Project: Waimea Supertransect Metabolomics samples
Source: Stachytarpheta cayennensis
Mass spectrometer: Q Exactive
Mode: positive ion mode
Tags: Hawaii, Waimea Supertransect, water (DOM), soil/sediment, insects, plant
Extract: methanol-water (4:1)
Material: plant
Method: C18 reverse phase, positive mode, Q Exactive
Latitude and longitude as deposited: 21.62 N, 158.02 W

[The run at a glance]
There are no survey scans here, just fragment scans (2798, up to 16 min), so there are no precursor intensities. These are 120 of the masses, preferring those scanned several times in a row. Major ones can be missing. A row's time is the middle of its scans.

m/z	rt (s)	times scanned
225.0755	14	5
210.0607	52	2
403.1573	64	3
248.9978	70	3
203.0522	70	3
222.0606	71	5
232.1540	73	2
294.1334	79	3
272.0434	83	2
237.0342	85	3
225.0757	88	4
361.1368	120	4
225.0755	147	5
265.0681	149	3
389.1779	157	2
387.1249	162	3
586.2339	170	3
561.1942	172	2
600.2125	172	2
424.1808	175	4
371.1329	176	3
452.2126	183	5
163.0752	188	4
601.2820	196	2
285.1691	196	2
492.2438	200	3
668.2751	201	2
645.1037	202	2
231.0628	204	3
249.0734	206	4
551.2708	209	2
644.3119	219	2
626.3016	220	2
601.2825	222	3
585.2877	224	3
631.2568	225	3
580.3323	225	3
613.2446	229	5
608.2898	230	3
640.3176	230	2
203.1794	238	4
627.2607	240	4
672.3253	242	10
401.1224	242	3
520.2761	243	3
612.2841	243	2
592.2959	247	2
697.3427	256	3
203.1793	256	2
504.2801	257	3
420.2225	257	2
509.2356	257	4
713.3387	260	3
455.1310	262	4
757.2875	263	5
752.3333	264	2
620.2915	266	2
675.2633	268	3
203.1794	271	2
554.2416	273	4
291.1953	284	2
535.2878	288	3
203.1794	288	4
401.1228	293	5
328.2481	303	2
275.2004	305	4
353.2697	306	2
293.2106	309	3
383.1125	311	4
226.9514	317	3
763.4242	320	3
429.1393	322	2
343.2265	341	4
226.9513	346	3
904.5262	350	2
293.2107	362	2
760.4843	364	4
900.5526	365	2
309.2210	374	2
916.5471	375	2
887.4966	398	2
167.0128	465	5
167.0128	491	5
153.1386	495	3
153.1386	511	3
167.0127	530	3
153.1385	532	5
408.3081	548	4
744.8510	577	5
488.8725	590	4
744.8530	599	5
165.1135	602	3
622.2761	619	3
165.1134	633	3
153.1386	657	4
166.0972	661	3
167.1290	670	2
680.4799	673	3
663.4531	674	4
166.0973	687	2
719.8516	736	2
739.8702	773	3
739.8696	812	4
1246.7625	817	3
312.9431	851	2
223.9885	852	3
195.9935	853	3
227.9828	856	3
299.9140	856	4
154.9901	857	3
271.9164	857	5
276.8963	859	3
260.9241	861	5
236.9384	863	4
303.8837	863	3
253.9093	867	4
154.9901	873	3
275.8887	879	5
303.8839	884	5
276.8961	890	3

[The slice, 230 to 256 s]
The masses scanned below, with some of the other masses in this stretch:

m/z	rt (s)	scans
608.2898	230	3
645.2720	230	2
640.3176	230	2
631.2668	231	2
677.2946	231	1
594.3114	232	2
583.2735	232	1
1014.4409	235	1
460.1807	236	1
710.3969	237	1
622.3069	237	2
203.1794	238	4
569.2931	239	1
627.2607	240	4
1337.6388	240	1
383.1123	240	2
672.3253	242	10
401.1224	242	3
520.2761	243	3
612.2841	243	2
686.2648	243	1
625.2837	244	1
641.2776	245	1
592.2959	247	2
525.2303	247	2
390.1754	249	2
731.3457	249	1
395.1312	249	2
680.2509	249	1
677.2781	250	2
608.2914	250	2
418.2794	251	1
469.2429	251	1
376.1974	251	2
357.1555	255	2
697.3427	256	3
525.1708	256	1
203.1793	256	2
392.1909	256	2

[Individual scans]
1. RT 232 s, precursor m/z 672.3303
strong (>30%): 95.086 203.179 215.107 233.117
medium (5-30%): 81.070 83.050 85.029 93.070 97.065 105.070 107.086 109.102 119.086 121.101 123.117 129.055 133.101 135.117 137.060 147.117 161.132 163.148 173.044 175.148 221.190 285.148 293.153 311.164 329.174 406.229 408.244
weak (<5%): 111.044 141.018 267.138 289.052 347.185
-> Fragments with one fitting formula: 163.148 C12H19+, 161.132 C12H17+, 147.117 C11H15+, 135.117 C10H15+, 133.101 C10H13+, 129.055 C6H9O3+, 123.117 C9H15+, 121.101 C9H13+, 119.086 C9H11+, 109.102 C8H13+, 107.086 C8H11+, 105.070 C8H9+, 97.065 C6H9O+, 95.086 C7H11+, 93.070 C7H9+, 85.029 C4H5O2+, 83.050 C5H7O+, 81.070 C6H9+. Ranked ion formulas (unconfirmed): C43H46NO6+ 0.20. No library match.

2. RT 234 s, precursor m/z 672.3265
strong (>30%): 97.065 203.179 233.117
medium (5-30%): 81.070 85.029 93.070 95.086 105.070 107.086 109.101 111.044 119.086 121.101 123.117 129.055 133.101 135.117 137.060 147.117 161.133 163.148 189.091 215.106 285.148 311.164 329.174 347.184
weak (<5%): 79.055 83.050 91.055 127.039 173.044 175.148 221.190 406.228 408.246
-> Fragments with one fitting formula: 161.133 C12H17+, 147.117 C11H15+, 135.117 C10H15+, 133.101 C10H13+, 129.055 C6H9O3+, 123.117 C9H15+, 121.101 C9H13+, 119.086 C9H11+, 111.044 C6H7O2+, 109.101 C8H13+, 107.086 C8H11+, 105.070 C8H9+, 97.065 C6H9O+, 95.086 C7H11+, 93.070 C7H9+, 85.029 C4H5O2+, 81.070 C6H9+. Formula: undetermined. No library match.

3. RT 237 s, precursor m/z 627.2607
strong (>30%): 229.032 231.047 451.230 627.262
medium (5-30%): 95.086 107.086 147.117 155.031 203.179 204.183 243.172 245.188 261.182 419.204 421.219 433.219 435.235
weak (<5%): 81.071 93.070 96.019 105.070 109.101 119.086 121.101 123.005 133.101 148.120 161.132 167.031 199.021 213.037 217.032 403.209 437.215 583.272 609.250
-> Best ion formula, uncertain: C28H44NaO14+. Another ion of the same compound would help confirm this. Estimated probability 0.74.
Peaks: 81.071: C6H9+ | 95.086: C7H11+ | 107.086: C8H11+ | 109.101: C8H13+ | 147.117: C11H15+ | 155.031: C5H8NaO4+ | 199.021: C6H8NaO6+ | 203.179: C15H23+ | 229.032: C7H10NaO7+ | 231.047: C7H12NaO7+ | 243.172: C15H24NaO+ | 245.188: C15H26NaO+ | 261.182: C15H26NaO2+ | 403.209: C21H32NaO6+ | 419.204: C21H32NaO7+ | 421.219: C21H34NaO7+ | 433.219: C22H34NaO7+ (C6H10O7 lost) | 435.235: C22H36NaO7+ (C6H8O7 lost) | 437.215: C21H34NaO8+ (C7H10O6 lost) | 451.230: C22H36NaO8+ (C6H8O6 lost) | 627.262: C28H44NaO14+ (precursor)

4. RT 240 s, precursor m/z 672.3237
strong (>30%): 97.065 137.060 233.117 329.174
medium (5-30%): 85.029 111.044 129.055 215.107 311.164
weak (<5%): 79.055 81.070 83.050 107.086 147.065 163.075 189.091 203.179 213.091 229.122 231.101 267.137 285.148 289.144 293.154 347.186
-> Fragments with one fitting formula: 129.055 C6H9O3+, 111.044 C6H7O2+, 97.065 C6H9O+, 85.029 C4H5O2+. Formula: undetermined. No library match.

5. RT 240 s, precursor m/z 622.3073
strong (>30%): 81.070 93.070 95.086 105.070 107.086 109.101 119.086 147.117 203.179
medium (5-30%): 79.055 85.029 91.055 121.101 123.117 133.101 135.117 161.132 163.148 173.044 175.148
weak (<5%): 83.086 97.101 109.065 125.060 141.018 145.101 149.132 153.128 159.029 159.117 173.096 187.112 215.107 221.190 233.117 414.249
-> Best ion formula, uncertain: C28H48NO14+. Estimated probability 0.58.
Peaks: 79.055: C6H7+ | 81.070: C6H9+ | 85.029: C4H5O2+ | 91.055: C7H7+ | 93.070: C7H9+ | 95.086: C7H11+ | 105.070: C8H9+ | 107.086: C8H11+ | 109.101: C8H13+ | 119.086: C9H11+ | 121.101: C9H13+ | 123.117: C9H15+ | 125.060: C7H9O2+ | 133.101: C10H13+ | 135.117: C10H15+ | 145.101: C11H13+ | 147.117: C11H15+ | 161.132: C12H17+ | 163.148: C12H19+ | 173.044: C7H9O5+ | 175.148: C13H19+ | 203.179: C15H23+ | 215.107: C14H15O2+

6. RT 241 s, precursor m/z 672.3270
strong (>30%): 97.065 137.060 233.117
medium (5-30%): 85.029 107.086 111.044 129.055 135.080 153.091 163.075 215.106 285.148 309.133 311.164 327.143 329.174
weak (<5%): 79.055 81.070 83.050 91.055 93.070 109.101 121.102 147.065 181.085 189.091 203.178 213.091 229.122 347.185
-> Fragments with one fitting formula: 135.080 C9H11O+, 129.055 C6H9O3+, 111.044 C6H7O2+, 107.086 C8H11+, 97.065 C6H9O+, 85.029 C4H5O2+. Ranked ion formulas (unconfirmed): C38H46N3O8+ 0.11. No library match.

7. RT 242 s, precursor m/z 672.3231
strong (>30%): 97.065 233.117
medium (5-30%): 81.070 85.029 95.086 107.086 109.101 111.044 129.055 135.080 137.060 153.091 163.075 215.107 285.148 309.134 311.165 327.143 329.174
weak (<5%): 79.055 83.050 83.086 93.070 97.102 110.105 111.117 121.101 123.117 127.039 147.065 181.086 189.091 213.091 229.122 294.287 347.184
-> Fragments with one fitting formula: 135.080 C9H11O+, 129.055 C6H9O3+, 111.044 C6H7O2+, 109.101 C8H13+, 107.086 C8H11+, 97.065 C6H9O+, 95.086 C7H11+, 85.029 C4H5O2+, 81.070 C6H9+. Ranked ion formulas (unconfirmed): C32H50NO14+ 0.44. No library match.

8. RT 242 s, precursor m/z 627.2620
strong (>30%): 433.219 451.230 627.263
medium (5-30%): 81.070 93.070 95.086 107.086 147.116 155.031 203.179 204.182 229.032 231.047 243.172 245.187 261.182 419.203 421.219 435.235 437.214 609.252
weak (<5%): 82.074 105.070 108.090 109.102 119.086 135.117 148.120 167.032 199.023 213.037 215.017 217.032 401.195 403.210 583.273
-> Best ion formula, uncertain: C28H44NaO14+. Another ion of the same compound would help confirm this. Estimated probability 0.52.
Peaks: 81.070: C6H9+ | 93.070: C7H9+ | 95.086: C7H11+ | 105.070: C8H9+ | 107.086: C8H11+ | 109.102: C8H13+ | 147.116: C11H15+ | 155.031: C5H8NaO4+ | 203.179: C15H23+ | 217.032: C6H10NaO7+ | 229.032: C7H10NaO7+ | 231.047: C7H12NaO7+ | 243.172: C15H24NaO+ | 245.187: C15H26NaO+ | 261.182: C15H26NaO2+ | 403.210: C21H32NaO6+ | 421.219: C21H34NaO7+ | 433.219: C22H34NaO7+ (C6H10O7 lost) | 435.235: C22H36NaO7+ (C6H8O7 lost) | 437.214: C21H34NaO8+ (C7H10O6 lost) | 451.230: C22H36NaO8+ (C6H8O6 lost) | 583.273: C27H44NaO12+ (CO2 lost) | 609.252: C28H42NaO13+ (H2O lost) | 627.263: C28H44NaO14+ (precursor)

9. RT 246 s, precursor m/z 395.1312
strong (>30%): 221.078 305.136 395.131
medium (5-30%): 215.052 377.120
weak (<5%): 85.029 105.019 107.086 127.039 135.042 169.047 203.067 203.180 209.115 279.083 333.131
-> Ion C17H24NaO9+, likely [M+Na]+ of C17H24O9; structure open. Estimated probability 0.88.
Peaks: 107.086: C8H11+ | 135.042: C6H8NaO2+ | 209.115: C10H18NaO3+ (C7H6O6 lost) | 215.052: C7H12NaO6+ (C10H12O3 lost) | 221.078: C10H14NaO4+ (C7H10O5 lost) | 305.136: C15H22NaO5+ (C2H2O4 lost) | 377.120: C17H22NaO8+ (H2O lost) | 395.131: C17H24NaO9+ (precursor)

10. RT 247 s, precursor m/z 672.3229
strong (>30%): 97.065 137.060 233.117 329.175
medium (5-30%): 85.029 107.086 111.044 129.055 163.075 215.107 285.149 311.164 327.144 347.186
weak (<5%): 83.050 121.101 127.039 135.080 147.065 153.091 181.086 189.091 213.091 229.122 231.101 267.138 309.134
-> Ranked ion formulas (unconfirmed): C32H50NO14+ 0.52. The first would be C32H46O14 as [M+NH4]+. Assuming C32H50NO14+: fragments: 347.186 C20H27O5+, 329.175 C20H25O4+, 327.144 C16H23O7+, 311.164 C20H23O3+, 285.149 C18H21O3+, 233.117 C14H17O3+, 215.107 C14H15O2+, 189.091 C12H13O2+, 163.075 C10H11O2+, 137.060 C8H9O2+, 135.080 C9H11O+, 129.055 C6H9O3+, 121.101 C9H13+, 111.044 C6H7O2+, 107.086 C8H11+, 97.065 C6H9O+, 85.029 C4H5O2+. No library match.

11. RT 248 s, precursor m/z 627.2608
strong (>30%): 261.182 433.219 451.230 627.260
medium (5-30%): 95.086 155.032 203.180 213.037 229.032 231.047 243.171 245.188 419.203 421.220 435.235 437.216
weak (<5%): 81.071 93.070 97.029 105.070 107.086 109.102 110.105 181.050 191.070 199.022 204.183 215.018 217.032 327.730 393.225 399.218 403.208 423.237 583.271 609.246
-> Precursor loses C6H8O6 to 451.230. Fragments with one fitting formula: 109.102 C8H13+, 107.086 C8H11+, 95.086 C7H11+. Formula: undetermined. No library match.

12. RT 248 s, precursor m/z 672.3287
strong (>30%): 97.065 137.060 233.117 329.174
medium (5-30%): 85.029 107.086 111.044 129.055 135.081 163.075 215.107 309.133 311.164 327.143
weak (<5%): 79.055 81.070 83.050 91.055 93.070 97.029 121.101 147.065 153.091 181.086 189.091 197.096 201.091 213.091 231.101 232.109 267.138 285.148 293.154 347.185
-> Fragments with one fitting formula: 135.081 C9H11O+, 129.055 C6H9O3+, 111.044 C6H7O2+, 107.086 C8H11+, 97.065 C6H9O+, 85.029 C4H5O2+. Formula: undetermined. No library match.

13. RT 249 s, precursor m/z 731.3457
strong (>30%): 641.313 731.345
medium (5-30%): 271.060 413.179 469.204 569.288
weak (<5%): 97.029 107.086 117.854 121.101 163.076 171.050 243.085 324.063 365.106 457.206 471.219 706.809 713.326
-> Fragments with one fitting formula: 121.101 C9H13+, 107.086 C8H11+. Formula: undetermined. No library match.

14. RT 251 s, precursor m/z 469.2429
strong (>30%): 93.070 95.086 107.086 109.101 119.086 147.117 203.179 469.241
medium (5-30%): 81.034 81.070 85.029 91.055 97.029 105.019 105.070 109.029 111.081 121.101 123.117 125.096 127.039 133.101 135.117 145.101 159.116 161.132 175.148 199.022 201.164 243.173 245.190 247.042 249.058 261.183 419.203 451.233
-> Precursor loses H2O to 451.233. Fragments with one fitting formula: 161.132 C12H17+, 147.117 C11H15+, 145.101 C11H13+, 135.117 C10H15+, 133.101 C10H13+, 127.039 C6H7O3+, 125.096 C8H13O+, 123.117 C9H15+, 121.101 C9H13+, 119.086 C9H11+, 111.081 C7H11O+, 109.101 C8H13+, 109.029 C6H5O2+, 107.086 C8H11+, 105.070 C8H9+, 105.019 C3H5O4+, 97.029 C5H5O2+, 95.086 C7H11+, 93.070 C7H9+, 91.055 C7H7+, 85.029 C4H5O2+, 81.070 C6H9+, 81.034 C5H5O+. Often a marker: 91.055 (benzyl or tropylium); isomers are possible. Formula: undetermined. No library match.

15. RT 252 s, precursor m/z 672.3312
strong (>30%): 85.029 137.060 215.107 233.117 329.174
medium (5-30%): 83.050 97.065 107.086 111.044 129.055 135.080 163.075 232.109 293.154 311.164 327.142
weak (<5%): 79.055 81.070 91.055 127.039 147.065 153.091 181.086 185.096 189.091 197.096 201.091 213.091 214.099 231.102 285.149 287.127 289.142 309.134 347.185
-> Fragments with one fitting formula: 135.080 C9H11O+, 129.055 C6H9O3+, 111.044 C6H7O2+, 107.086 C8H11+, 97.065 C6H9O+, 85.029 C4H5O2+, 83.050 C5H7O+. Ranked ion formulas (unconfirmed): C43H46NO6+ 0.48. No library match.

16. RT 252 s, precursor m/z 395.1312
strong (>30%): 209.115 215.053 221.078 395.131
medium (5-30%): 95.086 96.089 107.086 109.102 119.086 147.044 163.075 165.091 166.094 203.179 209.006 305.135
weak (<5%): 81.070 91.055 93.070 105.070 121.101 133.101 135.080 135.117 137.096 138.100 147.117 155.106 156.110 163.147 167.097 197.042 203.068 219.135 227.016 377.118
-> Ion C17H24NaO9+, likely [M+Na]+ of C17H24O9; structure open. This scan alone may not settle the call. Estimated probability 0.83.
Peaks: 81.070: C6H9+ | 93.070: C7H9+ | 95.086: C7H11+ | 105.070: C8H9+ | 107.086: C8H11+ | 109.102: C8H13+ | 119.086: C9H11+ | 133.101: C10H13+ | 135.080: C9H11O+ | 137.096: C9H13O+ | 147.044: C9H7O2+ | 147.117: C11H15+ | 155.106: C9H15O2+ | 163.075: C10H11O2+ | 165.091: C10H13O2+ | 203.068: C10H12NaO3+ (C7H12O6 lost) | 209.006: C7H6NaO6+ (C10H18O3 lost) | 209.115: C10H18NaO3+ (C7H6O6 lost) | 215.053: C7H12NaO6+ (C10H12O3 lost) | 221.078: C10H14NaO4+ (C7H10O5 lost) | 227.016: C7H8NaO7+ (C10H16O2 lost) | 395.131: C17H24NaO9+ (precursor)

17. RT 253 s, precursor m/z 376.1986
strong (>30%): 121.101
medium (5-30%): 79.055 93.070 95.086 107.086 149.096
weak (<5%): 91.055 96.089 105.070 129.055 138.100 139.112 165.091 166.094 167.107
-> Fragments with one fitting formula: 149.096 C10H13O+, 121.101 C9H13+, 107.086 C8H11+, 95.086 C7H11+, 93.070 C7H9+, 79.055 C6H7+. Formula: undetermined. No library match.

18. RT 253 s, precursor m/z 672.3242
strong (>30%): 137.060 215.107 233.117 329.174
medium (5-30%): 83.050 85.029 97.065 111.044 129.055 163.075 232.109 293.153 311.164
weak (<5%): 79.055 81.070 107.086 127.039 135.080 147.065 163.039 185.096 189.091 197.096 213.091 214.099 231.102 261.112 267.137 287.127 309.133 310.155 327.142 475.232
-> Best ion formula, uncertain: C32H50NO14+. Another ion of the same compound would help confirm this. Estimated probability 0.67.
Peaks: 83.050: C5H7O+ | 85.029: C4H5O2+ | 97.065: C6H9O+ | 107.086: C8H11+ | 111.044: C6H7O2+ | 129.055: C6H9O3+ | 137.060: C8H9O2+ | 163.075: C10H11O2+ | 213.091: C14H13O2+ | 215.107: C14H15O2+ | 231.102: C14H15O3+ | 233.117: C14H17O3+ | 311.164: C20H23O3+ | 329.174: C20H25O4+

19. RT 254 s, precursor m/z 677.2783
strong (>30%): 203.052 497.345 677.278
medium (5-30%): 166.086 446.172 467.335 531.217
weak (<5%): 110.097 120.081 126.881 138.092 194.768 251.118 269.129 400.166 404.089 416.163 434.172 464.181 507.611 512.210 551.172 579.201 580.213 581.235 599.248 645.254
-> Best ion formula, uncertain: C32H46NaO14+.

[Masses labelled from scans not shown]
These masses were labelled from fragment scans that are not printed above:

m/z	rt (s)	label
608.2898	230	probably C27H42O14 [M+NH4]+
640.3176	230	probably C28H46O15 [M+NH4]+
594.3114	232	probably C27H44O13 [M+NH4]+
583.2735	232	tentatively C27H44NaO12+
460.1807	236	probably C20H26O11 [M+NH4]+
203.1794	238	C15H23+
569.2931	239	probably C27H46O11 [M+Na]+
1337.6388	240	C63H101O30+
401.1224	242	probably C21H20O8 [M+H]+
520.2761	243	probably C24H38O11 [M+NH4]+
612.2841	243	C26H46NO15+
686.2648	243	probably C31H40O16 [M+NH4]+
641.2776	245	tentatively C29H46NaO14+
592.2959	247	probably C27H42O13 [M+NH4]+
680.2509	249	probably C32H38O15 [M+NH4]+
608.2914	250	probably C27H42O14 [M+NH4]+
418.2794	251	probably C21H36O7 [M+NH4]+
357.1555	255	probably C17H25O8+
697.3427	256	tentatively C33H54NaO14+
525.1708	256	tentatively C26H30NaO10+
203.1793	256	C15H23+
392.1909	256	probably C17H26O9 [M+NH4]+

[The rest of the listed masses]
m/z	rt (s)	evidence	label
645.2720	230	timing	probably [M+Na]+ of the molecule that gives 640.3176 (C28H46O15)
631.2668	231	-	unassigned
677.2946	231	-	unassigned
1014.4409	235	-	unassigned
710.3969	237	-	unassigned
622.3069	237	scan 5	tentatively C28H48NO14+
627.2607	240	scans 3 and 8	tentatively C28H44NaO14+
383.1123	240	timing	probably [M+H-H2O]+ of the molecule that gives 401.1224 (C21H20O8)
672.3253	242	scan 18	tentatively C32H50NO14+
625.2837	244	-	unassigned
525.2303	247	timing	probably [M+Na]+ of the molecule that gives 520.2761 (C24H38O11)
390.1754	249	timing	probably [M+NH4]+ of the molecule that gives 395.1312 (C17H24O9)
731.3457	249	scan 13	unassigned
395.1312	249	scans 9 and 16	probably C17H24O9 [M+Na]+
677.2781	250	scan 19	tentatively C32H46NaO14+
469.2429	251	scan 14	unassigned
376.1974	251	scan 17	unassigned

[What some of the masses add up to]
- At 230 s, 2 masses probably come from one molecule, C28H46O15: 640.3176 [M+NH4]+ and 645.2720 [M+Na]+.
- At 242 s, 2 masses probably come from one molecule, C21H20O8: 401.1224 [M+H]+ and 383.1123 [M+H-H2O]+.
- At 243 s, 2 masses probably come from one molecule, C24H38O11: 520.2761 [M+NH4]+ and 525.2303 [M+Na]+.
- At 249 s, 2 masses probably come from one molecule, C17H24O9: 395.1312 [M+Na]+ and 390.1754 [M+NH4]+.